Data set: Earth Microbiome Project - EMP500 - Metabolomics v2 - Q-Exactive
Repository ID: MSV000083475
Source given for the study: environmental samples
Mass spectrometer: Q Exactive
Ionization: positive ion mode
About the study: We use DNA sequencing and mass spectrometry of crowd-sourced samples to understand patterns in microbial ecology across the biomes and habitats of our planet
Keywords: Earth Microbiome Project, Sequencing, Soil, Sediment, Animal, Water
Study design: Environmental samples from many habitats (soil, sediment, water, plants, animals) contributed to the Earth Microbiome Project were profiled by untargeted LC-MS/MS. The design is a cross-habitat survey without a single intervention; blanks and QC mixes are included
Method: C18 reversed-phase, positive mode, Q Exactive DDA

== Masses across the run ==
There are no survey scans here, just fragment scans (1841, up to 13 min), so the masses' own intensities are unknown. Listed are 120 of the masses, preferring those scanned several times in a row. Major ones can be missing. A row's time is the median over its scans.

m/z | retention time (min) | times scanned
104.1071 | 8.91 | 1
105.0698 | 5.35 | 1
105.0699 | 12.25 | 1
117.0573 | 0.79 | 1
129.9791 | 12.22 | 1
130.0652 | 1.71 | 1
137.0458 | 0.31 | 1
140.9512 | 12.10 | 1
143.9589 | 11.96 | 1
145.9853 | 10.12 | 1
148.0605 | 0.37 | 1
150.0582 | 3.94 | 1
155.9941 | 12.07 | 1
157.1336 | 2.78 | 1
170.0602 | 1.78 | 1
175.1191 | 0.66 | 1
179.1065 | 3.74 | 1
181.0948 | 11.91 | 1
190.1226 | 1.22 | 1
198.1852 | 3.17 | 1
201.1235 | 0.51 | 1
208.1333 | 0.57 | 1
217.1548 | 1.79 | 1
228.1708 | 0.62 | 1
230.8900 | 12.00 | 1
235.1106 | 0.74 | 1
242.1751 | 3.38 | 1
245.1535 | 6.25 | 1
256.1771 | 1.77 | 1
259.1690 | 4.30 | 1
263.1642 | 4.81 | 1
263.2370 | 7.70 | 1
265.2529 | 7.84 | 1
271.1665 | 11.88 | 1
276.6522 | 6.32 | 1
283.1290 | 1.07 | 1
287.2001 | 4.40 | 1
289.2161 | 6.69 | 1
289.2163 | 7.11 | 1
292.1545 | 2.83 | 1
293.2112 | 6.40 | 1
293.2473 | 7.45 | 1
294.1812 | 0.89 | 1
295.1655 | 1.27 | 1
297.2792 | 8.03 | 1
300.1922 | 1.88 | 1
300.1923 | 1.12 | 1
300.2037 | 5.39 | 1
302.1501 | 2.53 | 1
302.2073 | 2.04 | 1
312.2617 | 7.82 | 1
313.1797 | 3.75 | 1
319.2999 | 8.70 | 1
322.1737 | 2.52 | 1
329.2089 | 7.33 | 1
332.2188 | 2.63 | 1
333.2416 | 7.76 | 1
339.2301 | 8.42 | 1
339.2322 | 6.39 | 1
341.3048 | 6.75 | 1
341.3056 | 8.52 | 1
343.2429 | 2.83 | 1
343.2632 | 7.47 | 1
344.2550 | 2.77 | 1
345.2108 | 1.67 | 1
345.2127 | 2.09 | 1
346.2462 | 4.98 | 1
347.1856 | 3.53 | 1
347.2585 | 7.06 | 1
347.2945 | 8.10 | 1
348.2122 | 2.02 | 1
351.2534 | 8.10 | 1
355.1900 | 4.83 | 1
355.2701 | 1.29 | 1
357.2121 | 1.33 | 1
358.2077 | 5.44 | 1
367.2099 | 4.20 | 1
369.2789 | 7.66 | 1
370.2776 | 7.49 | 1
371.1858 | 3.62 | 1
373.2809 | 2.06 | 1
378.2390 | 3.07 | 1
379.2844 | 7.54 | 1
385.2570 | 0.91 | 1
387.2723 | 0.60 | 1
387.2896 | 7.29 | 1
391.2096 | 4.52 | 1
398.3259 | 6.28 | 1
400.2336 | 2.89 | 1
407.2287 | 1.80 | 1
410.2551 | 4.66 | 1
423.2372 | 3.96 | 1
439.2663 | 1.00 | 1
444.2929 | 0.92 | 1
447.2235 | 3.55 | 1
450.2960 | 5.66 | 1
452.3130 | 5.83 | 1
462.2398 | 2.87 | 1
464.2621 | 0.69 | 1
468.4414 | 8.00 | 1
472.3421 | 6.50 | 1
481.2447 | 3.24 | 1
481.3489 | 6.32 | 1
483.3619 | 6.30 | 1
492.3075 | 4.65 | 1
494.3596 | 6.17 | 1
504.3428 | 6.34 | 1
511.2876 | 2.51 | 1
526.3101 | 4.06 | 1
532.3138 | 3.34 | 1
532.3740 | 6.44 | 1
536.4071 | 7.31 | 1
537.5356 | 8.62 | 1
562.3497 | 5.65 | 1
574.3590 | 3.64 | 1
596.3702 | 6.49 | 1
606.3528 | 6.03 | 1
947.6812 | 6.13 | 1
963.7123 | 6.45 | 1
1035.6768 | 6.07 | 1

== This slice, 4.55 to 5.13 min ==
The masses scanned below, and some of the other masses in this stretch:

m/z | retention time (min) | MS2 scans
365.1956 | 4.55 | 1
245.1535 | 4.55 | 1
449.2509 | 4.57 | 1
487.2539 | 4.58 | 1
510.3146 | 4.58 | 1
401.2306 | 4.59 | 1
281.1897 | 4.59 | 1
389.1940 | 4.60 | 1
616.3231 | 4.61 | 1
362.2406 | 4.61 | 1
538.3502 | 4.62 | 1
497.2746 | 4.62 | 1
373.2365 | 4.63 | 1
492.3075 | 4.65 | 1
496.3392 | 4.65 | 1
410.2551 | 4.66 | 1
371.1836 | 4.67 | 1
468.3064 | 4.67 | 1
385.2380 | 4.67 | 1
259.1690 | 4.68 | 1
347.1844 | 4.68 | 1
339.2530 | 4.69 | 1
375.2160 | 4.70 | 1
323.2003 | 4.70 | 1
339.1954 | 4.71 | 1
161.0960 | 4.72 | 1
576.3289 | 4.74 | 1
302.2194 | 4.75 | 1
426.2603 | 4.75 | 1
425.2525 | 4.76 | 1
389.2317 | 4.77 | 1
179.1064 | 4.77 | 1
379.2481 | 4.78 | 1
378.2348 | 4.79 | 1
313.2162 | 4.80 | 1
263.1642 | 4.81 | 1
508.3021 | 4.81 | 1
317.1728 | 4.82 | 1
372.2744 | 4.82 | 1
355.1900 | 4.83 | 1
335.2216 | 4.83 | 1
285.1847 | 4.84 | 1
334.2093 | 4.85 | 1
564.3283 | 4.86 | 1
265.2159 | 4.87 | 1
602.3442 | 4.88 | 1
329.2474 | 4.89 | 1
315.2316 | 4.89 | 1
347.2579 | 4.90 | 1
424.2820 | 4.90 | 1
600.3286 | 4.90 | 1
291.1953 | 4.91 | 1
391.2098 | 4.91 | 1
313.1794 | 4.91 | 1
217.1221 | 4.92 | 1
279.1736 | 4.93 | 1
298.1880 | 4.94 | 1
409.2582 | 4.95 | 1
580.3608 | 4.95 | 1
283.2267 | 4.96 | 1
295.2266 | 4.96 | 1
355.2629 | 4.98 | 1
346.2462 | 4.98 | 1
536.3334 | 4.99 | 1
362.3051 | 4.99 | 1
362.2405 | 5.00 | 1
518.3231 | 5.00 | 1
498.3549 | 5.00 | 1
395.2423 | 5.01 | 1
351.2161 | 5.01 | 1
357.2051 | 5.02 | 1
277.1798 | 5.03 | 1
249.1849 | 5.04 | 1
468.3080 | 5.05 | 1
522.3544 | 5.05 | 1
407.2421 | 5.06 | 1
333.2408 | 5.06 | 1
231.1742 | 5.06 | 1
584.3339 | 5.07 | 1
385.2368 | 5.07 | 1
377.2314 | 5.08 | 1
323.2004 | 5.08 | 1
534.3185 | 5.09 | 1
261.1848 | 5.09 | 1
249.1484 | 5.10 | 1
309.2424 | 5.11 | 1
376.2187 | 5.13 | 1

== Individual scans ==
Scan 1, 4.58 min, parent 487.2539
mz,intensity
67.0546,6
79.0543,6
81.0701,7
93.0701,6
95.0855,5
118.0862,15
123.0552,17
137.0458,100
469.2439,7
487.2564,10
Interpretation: Fragments with one fitting formula: 137.0458 C5H5N4O+, 123.0552 C6H7N2O+, 118.0862 C5H12NO2+, 95.0855 C7H11+, 93.0701 C7H9+, 81.0701 C6H9+, 79.0543 C6H7+, 67.0546 C5H7+. Candidate ion formulas, none certain: C25H35N4O6+ 0.11.

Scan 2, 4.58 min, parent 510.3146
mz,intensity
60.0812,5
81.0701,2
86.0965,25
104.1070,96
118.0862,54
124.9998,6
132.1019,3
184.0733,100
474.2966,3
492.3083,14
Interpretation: Fragments with one fitting formula: 118.0862 C5H12NO2+, 104.1070 C5H14NO+, 86.0965 C5H12N+. Possible markers: 104.1070 (choline).

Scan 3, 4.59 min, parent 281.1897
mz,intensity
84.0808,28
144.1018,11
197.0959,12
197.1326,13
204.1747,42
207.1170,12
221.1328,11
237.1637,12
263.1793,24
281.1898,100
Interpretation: Losses from the precursor: H2O to 263.1793.

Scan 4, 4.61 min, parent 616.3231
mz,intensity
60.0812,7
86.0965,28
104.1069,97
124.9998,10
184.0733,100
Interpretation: A weak lead: LPC 22:6;O3, C30H50NO10P, [M+H]+.
Assigned peaks:
  60.0812 C3H10N+
  86.0965 C5H12N+
  104.1069 C5H14NO+
  124.9998 C2H6O4P+
  184.0733 C5H15NO4P+

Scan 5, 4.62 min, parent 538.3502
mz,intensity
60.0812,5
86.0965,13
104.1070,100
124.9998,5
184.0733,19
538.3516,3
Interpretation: Lipid LPC 18:1;O (C26H52NO8P, [M+H]+); chains and positions are not fixed.
Assigned peaks:
  60.0812 C3H10N+
  86.0965 C5H12N+
  104.1070 C5H14NO+
  124.9998 C2H6O4P+
  184.0733 C5H15NO4P+
  538.3516 precursor

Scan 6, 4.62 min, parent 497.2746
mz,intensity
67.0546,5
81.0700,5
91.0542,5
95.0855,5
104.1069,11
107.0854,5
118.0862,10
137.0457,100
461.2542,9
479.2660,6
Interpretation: Fragments with one fitting formula: 137.0457 C5H5N4O+, 118.0862 C5H12NO2+, 104.1069 C5H14NO+, 67.0546 C5H7+. Candidate ion formulas, none certain: C27H37N4O5+ 0.09.

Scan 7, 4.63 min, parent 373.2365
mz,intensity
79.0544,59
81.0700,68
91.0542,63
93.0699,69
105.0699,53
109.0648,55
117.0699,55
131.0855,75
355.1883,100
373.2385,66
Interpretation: Ion C23H33O4+, likely [M+H]+ of C23H32O4; structure open.
Possible structures for C23H32O4 [M+H]+ (probability):
  Prorenoate, CC12CCC(=O)C=C1C1CC1C1C2CCC2(C)C1CCC2(O)CCC(=O)O, p=0.08
  CCC=CCC(O)C=CC=CCC=CC=CC(C=O)CC=CCCOC=O, p=0.06
  not listed, p=0.86
Assigned peaks:
  79.0544 C6H7+
  81.0700 C6H9+
  91.0542 C7H7+
  93.0699 C7H9+
  105.0699 C8H9+
  109.0648 C7H9O+
  117.0699 C9H9+
  131.0855 C10H11+
  373.2385 precursor

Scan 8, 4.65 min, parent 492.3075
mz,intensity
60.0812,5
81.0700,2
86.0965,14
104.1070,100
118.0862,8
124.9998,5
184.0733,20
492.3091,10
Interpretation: Lipid LPC 16:2 (C24H46NO7P, [M+H]+); chains and positions are not fixed.
Assigned peaks:
  60.0812 C3H10N+
  86.0965 C5H12N+
  104.1070 C5H14NO+
  118.0862 C5H12NO2+
  124.9998 C2H6O4P+
  184.0733 C5H15NO4P+
  492.3091 precursor

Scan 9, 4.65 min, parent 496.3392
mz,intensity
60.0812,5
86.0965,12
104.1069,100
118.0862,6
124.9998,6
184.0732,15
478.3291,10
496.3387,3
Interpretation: C24H50NO7P, [M+H]+: LPC 16:0 or an isomer (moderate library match). (lysophosphatidylcholine).
Assigned peaks:
  60.0812 C3H10N+
  86.0965 C5H12N+
  104.1069 C5H14NO+
  124.9998 C2H6O4P+
  184.0732 C5H15NO4P+
  478.3291 C24H49NO6P+ (H2O lost)
  496.3387 precursor

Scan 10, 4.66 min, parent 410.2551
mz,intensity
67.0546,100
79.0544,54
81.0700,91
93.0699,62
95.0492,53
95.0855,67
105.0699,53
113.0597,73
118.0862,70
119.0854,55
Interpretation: The ion is C22H36NO6+.
Assigned peaks:
  67.0546 C5H7+
  79.0544 C6H7+
  81.0700 C6H9+
  93.0699 C7H9+
  95.0492 C6H7O+
  95.0855 C7H11+
  105.0699 C8H9+
  113.0597 C6H9O2+
  119.0854 C9H11+

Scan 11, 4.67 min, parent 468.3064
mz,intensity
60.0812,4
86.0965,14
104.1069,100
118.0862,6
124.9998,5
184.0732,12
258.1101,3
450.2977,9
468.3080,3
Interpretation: [M]+ of C22H47NO7P. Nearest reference: LPC 14:0; the fit is partial.
Assigned peaks:
  60.0812 C3H10N+
  86.0965 C5H12N+
  104.1069 C5H14NO+
  124.9998 C2H6O4P+
  184.0732 C5H15NO4P+
  258.1101 C8H21NO6P+
  450.2977 C22H45NO6P+ (H2O lost)
  468.3080 precursor

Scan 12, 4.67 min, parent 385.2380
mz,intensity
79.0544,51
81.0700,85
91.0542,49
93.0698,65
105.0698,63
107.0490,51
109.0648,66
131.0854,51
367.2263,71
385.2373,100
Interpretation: The ion is C24H33O4+.
Assigned peaks:
  79.0544 C6H7+
  81.0700 C6H9+
  91.0542 C7H7+
  93.0698 C7H9+
  105.0698 C8H9+
  107.0490 C7H7O+
  109.0648 C7H9O+
  131.0854 C10H11+
  367.2263 C24H31O3+ (H2O lost)
  385.2373 precursor

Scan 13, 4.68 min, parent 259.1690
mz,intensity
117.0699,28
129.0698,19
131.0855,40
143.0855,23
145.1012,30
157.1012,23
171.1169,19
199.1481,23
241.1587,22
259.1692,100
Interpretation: Losses from the precursor: H2O to 241.1587, C2H4O2 to 199.1481. Fragments with one fitting formula: 171.1169 C13H15+, 157.1012 C12H13+, 145.1012 C11H13+, 143.0855 C11H11+, 131.0855 C10H11+, 129.0698 C10H9+, 117.0699 C9H9+.

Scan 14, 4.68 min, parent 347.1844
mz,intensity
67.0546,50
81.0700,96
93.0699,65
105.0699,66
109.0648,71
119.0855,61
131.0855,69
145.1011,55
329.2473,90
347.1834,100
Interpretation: The ion is C20H27O5+.
Possible structures for C20H26O5 [M+H]+ (probability):
  deacetylpseudolaric acid A, CC1=CCC23CCC(C(C)(C=CC=C(C)C(=O)O)OC2=O)C3(O)CC1, p=0.12
  not listed, p=0.88
Assigned peaks:
  67.0546 C5H7+
  81.0700 C6H9+
  93.0699 C7H9+
  105.0699 C8H9+
  109.0648 C7H9O+
  119.0855 C9H11+
  131.0855 C10H11+
  145.1011 C11H13+
  347.1834 precursor

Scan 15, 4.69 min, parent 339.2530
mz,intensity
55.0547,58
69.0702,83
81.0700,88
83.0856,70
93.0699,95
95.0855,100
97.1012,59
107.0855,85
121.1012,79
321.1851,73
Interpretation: The ion is C20H35O4+.
Assigned peaks:
  55.0547 C4H7+
  69.0702 C5H9+
  81.0700 C6H9+
  83.0856 C6H11+
  93.0699 C7H9+
  95.0855 C7H11+
  97.1012 C7H13+
  107.0855 C8H11+
  121.1012 C9H13+

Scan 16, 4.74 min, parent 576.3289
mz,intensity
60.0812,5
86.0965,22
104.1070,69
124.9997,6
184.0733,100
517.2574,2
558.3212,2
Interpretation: Ion C28H51NO9P+, likely [M+H]+ of C28H50NO9P; structure open. Likely class: Glycerophospholipids.
Assigned peaks:
  60.0812 C3H10N+
  86.0965 C5H12N+
  104.1070 C5H14NO+
  124.9997 C2H6O4P+
  184.0733 C5H15NO4P+

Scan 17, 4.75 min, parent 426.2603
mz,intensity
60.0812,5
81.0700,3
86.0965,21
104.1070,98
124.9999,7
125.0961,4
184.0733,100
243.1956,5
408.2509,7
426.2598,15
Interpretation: lysophosphatidylcholine; LPC 11:0; C19H40NO7P; [M+H]+.
Assigned peaks:
  60.0812 C3H10N+
  86.0965 C5H12N+
  104.1070 C5H14NO+
  124.9999 C2H6O4P+
  125.0961 C8H13O+
  184.0733 C5H15NO4P+
  243.1956 C14H27O3+
  408.2509 C19H39NO6P+ (H2O lost)
  426.2598 precursor

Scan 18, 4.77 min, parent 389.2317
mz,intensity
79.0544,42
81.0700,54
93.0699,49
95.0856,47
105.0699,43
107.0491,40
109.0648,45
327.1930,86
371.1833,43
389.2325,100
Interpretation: Tentative composition C23H33O5+.
Assigned peaks:
  79.0544 C6H7+
  81.0700 C6H9+
  93.0699 C7H9+
  95.0856 C7H11+
  105.0699 C8H9+
  107.0491 C7H7O+
  109.0648 C7H9O+
  389.2325 precursor

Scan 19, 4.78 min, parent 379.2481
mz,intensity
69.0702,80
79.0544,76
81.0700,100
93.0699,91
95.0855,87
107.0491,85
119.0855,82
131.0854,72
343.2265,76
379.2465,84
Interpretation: Ion C22H35O5+, likely [M+H]+ of C22H34O5; structure open. Likely class: Fatty Acyls.
Assigned peaks:
  69.0702 C5H9+
  79.0544 C6H7+
  81.0700 C6H9+
  93.0699 C7H9+
  95.0855 C7H11+
  107.0491 C7H7O+
  119.0855 C9H11+
  131.0854 C10H11+
  343.2265 C22H31O3+ (2 H2O lost)
  379.2465 precursor

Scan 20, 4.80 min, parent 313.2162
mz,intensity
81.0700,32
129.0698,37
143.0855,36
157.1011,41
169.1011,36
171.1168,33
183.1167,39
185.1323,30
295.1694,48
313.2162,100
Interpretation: The ion is C21H29O2+.
Assigned peaks:
  81.0700 C6H9+
  129.0698 C10H9+
  143.0855 C11H11+
  157.1011 C12H13+
  169.1011 C13H13+
  171.1168 C13H15+
  183.1167 C14H15+
  185.1323 C14H17+
  313.2162 precursor

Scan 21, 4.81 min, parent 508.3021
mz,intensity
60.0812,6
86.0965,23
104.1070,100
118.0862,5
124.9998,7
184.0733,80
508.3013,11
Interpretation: The ion is C24H47NO8P+. Likely class: Glycerophospholipids.
Assigned peaks:
  60.0812 C3H10N+
  86.0965 C5H12N+
  104.1070 C5H14NO+
  118.0862 C5H12NO2+
  124.9998 C2H6O4P+
  184.0733 C5H15NO4P+
  508.3013 precursor

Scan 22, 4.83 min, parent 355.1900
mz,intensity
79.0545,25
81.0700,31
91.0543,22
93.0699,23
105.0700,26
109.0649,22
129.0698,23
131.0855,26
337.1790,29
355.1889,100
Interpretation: The ion is C22H27O4+.
Assigned peaks:
  79.0545 C6H7+
  81.0700 C6H9+
  91.0543 C7H7+
  93.0699 C7H9+
  105.0700 C8H9+
  109.0649 C7H9O+
  129.0698 C10H9+
  131.0855 C10H11+
  337.1790 C22H25O3+ (H2O lost)
  355.1889 precursor

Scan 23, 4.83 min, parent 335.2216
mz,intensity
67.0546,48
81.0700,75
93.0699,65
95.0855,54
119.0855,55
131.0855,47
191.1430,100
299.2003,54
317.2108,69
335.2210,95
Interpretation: Ion C20H31O4+, likely [M+H]+ of C20H30O4; structure open.
Assigned peaks:
  67.0546 C5H7+
  81.0700 C6H9+
  93.0699 C7H9+
  95.0855 C7H11+
  119.0855 C9H11+
  131.0855 C10H11+
  191.1430 C13H19O+
  299.2003 C20H27O2+ (2 H2O lost)
  317.2108 C20H29O3+ (H2O lost)
  335.2210 precursor

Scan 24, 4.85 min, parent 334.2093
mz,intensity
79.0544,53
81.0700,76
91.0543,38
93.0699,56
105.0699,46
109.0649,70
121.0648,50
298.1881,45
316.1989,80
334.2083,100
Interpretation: The ion is C20H29O4+. The selected precursor is its M+1 isotope peak.

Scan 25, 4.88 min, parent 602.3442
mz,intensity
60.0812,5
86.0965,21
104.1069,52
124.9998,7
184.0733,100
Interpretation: The ion is C28H54NNaO9P+. Likely class: Glycerophospholipids. This ion alone may not settle the call.
Assigned peaks:
  60.0812 C3H10N+
  86.0965 C5H12N+
  104.1069 C5H14NO+

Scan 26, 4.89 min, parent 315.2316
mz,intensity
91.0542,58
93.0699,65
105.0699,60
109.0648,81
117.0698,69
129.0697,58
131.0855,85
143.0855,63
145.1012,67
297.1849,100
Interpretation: The ion is C21H31O2+. A better scan would help confirm this.
Possible structures (probability):
  5beta-dihydrodeoxycorticosterone, CC12CCC(=O)CC1CCC1C2CCC2(C)C(C(=O)CO)CCC12 as [M+H-H2O]+, p=0.21
  17alpha-hydroxypregnenolone, CC(=O)C1(O)CCC2C3CC=C4CC(O)CCC4(C)C3CCC21C as [M+H-H2O]+, p=0.11
  11alpha-Hydroxy-5beta-pregnane-3,20-dione, CC(=O)C1CCC2C3CCC4CC(=O)CCC4(C)C3C(O)CC12C as [M+H-H2O]+, p=0.11
  12-hydroxypregnane-3,20-dione, CC(=O)C1CCC2C3CCC4CC(=O)CCC4(C)C3CC(O)C12C as [M+H-H2O]+, p=0.05
  16-Dehydropregnenolone, CC(=O)C1=CCC2C3CC=C4CC(O)CCC4(C)C3CCC12C as [M+H]+, p=0.04
  not listed, p=0.48
Assigned peaks:
  91.0542 C7H7+
  93.0699 C7H9+
  105.0699 C8H9+
  109.0648 C7H9O+
  117.0698 C9H9+
  129.0697 C10H9+
  131.0855 C10H11+
  143.0855 C11H11+
  145.1012 C11H13+

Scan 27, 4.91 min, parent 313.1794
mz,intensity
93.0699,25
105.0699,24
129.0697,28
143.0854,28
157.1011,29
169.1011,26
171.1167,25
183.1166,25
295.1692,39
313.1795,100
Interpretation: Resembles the [M+H-H2O]+ spectrum of prostaglandin J2 (CCCCCC(O)C=CC1=C(C=CCCCCC(=O)O)CCC1=O, m/z 317.2111); the precursor differs by -H4. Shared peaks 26, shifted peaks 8. Ion formula C20H25O3+. Treat the relationship as a lead only.
Assigned peaks:
  93.0699 C7H9+
  105.0699 C8H9+
  129.0697 C10H9+
  143.0854 C11H11+
  157.1011 C12H13+
  169.1011 C13H13+
  171.1167 C13H15+
  183.1166 C14H15+
  295.1692 C20H23O2+ (H2O lost)
  313.1795 precursor

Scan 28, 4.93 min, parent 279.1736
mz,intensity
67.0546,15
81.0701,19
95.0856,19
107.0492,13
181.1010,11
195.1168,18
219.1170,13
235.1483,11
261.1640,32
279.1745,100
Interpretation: Formula only (level 4): ion C20H23O+; adduct uncertain.
Assigned peaks:
  67.0546 C5H7+
  81.0701 C6H9+
  95.0856 C7H11+
  107.0492 C7H7O+
  181.1010 C14H13+ (C6H10O lost)
  195.1168 C15H15+ (C5H8O lost)
  219.1170 C17H15+ (C3H8O lost)
  235.1483 C18H19+ (C2H4O lost)
  261.1640 C20H21+ (H2O lost)
  279.1745 precursor

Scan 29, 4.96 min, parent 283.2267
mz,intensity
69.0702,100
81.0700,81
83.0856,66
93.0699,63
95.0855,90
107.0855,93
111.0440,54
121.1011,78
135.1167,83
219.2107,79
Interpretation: The ion is C17H31O3+.
Assigned peaks:
  69.0702 C5H9+
  81.0700 C6H9+
  83.0856 C6H11+
  93.0699 C7H9+
  95.0855 C7H11+
  107.0855 C8H11+
  111.0440 C6H7O2+
  121.1011 C9H13+
  135.1167 C10H15+
  219.2107 C16H27+ (CH2O2 + H2O lost)

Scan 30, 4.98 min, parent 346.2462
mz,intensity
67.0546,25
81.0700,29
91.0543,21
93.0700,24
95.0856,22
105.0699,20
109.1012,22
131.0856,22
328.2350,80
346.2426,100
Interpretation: The ion is C22H33O3+. The selected precursor is its M+1 isotope peak.

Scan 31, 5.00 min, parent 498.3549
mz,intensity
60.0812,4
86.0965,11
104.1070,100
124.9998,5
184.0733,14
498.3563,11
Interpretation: Ion C24H53NO7P+, likely [M+H]+ of C24H52NO7P; structure open.
Assigned peaks:
  86.0965 C5H12N+
  104.1070 C5H14NO+
  124.9998 C2H6O4P+
  184.0733 C5H15NO4P+
  498.3563 precursor

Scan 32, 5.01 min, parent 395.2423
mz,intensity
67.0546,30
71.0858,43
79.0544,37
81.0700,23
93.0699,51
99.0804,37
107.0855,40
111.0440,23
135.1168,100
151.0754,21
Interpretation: Tentative composition C22H35O6+. A better scan would help confirm this.
Assigned peaks:
  67.0546 C5H7+
  71.0858 C5H11+
  79.0544 C6H7+
  81.0700 C6H9+
  93.0699 C7H9+
  99.0804 C6H11O+
  107.0855 C8H11+
  111.0440 C6H7O2+
  135.1168 C10H15+
  151.0754 C9H11O2+

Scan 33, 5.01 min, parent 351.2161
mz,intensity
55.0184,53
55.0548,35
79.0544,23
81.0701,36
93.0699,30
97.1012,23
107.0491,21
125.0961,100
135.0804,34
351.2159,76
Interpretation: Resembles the [M+H-H2O]+ spectrum of FA 18:3;O2 (m/z 293.2111); the precursor differs by +C2H2O2. 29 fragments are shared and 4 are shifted. Ion formula C20H31O5+. The scaffold is a hypothesis.
Assigned peaks:
  55.0184 C3H3O+
  55.0548 C4H7+
  79.0544 C6H7+
  81.0701 C6H9+
  93.0699 C7H9+
  97.1012 C7H13+
  107.0491 C7H7O+
  125.0961 C8H13O+
  135.0804 C9H11O+
  351.2159 precursor

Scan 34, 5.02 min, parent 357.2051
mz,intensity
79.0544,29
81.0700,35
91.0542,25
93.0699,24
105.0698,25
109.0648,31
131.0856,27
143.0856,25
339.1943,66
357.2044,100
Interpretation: Level 3: related to the [M+H]+ ion of Plomestane, C#CCC12CCC(=O)C=C1CCC1C3CCC(=O)C3(C)CCC12, with +CH2O2 (+46.0055 Da). 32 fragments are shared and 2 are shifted. Ion C22H29O4+, neutral C22H28O4. The link is tentative.
Assigned peaks:
  79.0544 C6H7+
  81.0700 C6H9+
  91.0542 C7H7+
  93.0699 C7H9+
  105.0698 C8H9+
  109.0648 C7H9O+
  131.0856 C10H11+
  143.0856 C11H11+
  339.1943 C22H27O3+ (H2O lost)
  357.2044 precursor

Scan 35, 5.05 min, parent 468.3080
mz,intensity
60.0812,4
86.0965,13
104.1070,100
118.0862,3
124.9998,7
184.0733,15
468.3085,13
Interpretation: Tentative: LPC 14:0 (C22H47NO7P, [M]+).
Assigned peaks:
  60.0812 C3H10N+
  86.0965 C5H12N+
  104.1070 C5H14NO+
  124.9998 C2H6O4P+
  184.0733 C5H15NO4P+
  468.3085 precursor

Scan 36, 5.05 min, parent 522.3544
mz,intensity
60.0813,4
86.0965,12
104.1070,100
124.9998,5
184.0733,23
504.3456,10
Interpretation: The ion is C26H53NO7P+. Likely class: Glycerophospholipids.
Assigned peaks:
  60.0813 C3H10N+
  86.0965 C5H12N+
  104.1070 C5H14NO+
  124.9998 C2H6O4P+
  184.0733 C5H15NO4P+
  504.3456 C26H51NO6P+ (H2O lost)

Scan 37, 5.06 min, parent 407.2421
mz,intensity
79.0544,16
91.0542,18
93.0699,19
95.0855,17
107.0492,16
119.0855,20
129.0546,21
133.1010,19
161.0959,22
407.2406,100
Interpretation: Ion C23H35O6+, likely [M+H]+ of C23H34O6; structure open.
Assigned peaks:
  79.0544 C6H7+
  91.0542 C7H7+
  93.0699 C7H9+
  95.0855 C7H11+
  107.0492 C7H7O+
  119.0855 C9H11+
  129.0546 C6H9O3+
  133.1010 C10H13+
  161.0959 C11H13O+
  407.2406 precursor

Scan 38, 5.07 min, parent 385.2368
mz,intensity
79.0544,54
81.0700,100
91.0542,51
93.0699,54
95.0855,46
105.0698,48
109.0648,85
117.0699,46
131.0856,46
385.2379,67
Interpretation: The ion is C24H33O4+.
Assigned peaks:
  79.0544 C6H7+
  81.0700 C6H9+
  91.0542 C7H7+
  93.0699 C7H9+
  95.0855 C7H11+
  105.0698 C8H9+
  109.0648 C7H9O+
  117.0699 C9H9+
  131.0856 C10H11+
  385.2379 precursor

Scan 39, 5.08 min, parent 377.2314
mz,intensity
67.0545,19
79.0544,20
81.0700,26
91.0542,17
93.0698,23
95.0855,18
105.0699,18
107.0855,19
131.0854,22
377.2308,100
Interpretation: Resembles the [M+H]+ spectrum of 7-hydroxy-1,4a-dimethyl-9-oxo-7-propan-2-yl-2,3,4,4b,5,6,10,10a-octahydrophenanthrene-1-carboxylic acid (CC(C)C1(O)C=C2C(=O)CC3C(C)(C(=O)O)CCCC3(C)C2CC1, m/z 335.2217); the precursor differs by +C2H2O. (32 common, 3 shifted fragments) Ion C22H33O5+, neutral C22H32O5. Treat the relationship as a lead only.
Assigned peaks:
  67.0545 C5H7+
  79.0544 C6H7+
  81.0700 C6H9+
  91.0542 C7H7+
  93.0698 C7H9+
  95.0855 C7H11+
  105.0699 C8H9+
  107.0855 C8H11+
  131.0854 C10H11+
  377.2308 precursor

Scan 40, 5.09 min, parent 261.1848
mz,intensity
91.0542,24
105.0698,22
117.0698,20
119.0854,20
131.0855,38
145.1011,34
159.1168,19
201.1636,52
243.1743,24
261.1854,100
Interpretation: A weak lead: FA 17:4;O, C17H26O3, [M+H-H2O]+.
Assigned peaks:
  91.0542 C7H7+
  105.0698 C8H9+
  117.0698 C9H9+
  119.0854 C9H11+
  131.0855 C10H11+
  145.1011 C11H13+
  159.1168 C12H15+
  201.1636 C15H21+ (C2H4O2 lost)
  243.1743 C17H23O+ (H2O lost)
  261.1854 precursor

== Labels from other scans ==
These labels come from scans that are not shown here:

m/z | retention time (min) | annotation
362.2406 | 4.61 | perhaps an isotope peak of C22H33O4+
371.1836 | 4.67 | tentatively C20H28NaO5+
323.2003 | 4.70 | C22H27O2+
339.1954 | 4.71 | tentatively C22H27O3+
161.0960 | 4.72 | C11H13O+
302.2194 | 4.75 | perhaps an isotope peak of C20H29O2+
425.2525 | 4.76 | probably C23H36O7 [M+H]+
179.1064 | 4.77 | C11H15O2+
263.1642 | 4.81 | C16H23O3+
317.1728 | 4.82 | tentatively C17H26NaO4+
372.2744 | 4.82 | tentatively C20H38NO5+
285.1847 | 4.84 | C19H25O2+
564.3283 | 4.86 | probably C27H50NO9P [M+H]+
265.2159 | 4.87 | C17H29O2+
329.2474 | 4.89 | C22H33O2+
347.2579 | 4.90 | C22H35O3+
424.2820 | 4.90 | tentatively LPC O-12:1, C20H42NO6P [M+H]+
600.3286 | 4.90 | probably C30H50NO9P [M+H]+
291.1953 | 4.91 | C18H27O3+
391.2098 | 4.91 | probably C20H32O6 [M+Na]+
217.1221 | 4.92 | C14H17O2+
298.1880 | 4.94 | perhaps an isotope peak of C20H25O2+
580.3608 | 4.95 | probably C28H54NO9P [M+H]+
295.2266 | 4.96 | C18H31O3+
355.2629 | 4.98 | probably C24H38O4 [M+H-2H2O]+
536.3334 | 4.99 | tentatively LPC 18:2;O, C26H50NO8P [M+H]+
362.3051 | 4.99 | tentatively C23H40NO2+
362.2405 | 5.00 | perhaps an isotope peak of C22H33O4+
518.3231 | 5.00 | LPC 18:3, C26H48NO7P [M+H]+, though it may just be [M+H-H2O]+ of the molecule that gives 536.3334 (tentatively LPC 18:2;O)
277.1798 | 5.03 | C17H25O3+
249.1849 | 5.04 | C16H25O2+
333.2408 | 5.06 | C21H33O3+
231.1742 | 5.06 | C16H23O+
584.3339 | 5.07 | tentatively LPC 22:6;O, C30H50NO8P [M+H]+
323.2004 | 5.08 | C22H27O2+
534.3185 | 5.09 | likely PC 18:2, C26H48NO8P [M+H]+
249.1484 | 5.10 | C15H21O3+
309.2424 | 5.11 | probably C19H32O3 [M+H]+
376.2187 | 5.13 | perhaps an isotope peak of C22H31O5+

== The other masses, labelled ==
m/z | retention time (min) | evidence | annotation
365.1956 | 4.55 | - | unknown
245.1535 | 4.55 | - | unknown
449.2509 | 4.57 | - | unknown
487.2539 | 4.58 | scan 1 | unknown
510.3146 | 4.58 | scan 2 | unknown
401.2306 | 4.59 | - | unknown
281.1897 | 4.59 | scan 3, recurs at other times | unknown (perhaps background, or a peak's tail)
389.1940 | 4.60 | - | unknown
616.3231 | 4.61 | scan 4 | tentatively LPC 22:6;O3, C30H50NO10P [M+H]+
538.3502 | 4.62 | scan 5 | LPC 18:1;O, C26H52NO8P [M+H]+
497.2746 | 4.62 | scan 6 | unknown
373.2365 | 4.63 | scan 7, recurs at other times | probably C23H32O4 [M+H]+ (perhaps background, or a peak's tail)
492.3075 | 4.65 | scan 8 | LPC 16:2, C24H46NO7P [M+H]+
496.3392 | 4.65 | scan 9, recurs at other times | tentatively LPC 16:0 or an isomer, C24H50NO7P [M+H]+ (perhaps background, or a peak's tail)
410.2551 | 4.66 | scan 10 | C22H36NO6+
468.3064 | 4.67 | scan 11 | tentatively LPC 14:0 or an isomer, C22H47NO7P [M]+
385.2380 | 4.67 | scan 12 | C24H33O4+
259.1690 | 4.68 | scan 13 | unknown
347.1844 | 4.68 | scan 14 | C20H27O5+
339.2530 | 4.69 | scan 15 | C20H35O4+
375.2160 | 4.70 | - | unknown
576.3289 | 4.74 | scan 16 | probably C28H50NO9P [M+H]+
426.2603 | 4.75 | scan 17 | LPC 11:0, C19H40NO7P [M+H]+
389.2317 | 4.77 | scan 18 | tentatively C23H33O5+
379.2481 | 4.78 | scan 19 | probably C22H34O5 [M+H]+
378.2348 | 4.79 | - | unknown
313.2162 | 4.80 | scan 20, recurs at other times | C21H29O2+ (perhaps background, or a peak's tail)
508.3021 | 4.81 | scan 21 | C24H47NO8P+
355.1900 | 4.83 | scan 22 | C22H27O4+
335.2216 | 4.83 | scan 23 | probably C20H30O4 [M+H]+
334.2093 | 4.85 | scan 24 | perhaps an isotope peak of C20H29O4+
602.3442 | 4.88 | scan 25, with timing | probably [M+Na]+ of the molecule that gives 580.3608 (C28H54NO9P)
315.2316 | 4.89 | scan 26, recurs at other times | probably C21H31O2+ (perhaps background, or a peak's tail)
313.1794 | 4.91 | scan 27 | C20H25O3+
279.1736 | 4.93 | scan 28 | C20H23O+
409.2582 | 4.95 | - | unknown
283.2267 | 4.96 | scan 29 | C17H31O3+
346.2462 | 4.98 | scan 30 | perhaps an isotope peak of C22H33O3+
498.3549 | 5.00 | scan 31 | probably C24H52NO7P [M+H]+
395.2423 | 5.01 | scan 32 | tentatively C22H35O6+
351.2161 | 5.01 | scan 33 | C20H31O5+
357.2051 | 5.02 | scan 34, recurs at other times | probably C22H28O4 [M+H]+ (perhaps background, or a peak's tail)
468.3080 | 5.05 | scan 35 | tentatively LPC 14:0 or an isomer, C22H47NO7P [M]+
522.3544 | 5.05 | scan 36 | C26H53NO7P+
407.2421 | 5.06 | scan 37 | probably C23H34O6 [M+H]+
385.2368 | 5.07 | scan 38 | C24H33O4+
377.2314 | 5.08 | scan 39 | probably C22H32O5 [M+H]+
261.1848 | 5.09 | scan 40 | tentatively FA 17:4;O, C17H26O3 [M+H-H2O]+

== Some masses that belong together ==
- At 4.95 min, 2 masses probably come from one molecule, C28H54NO9P: 580.3608 [M+H]+ and 602.3442 [M+Na]+.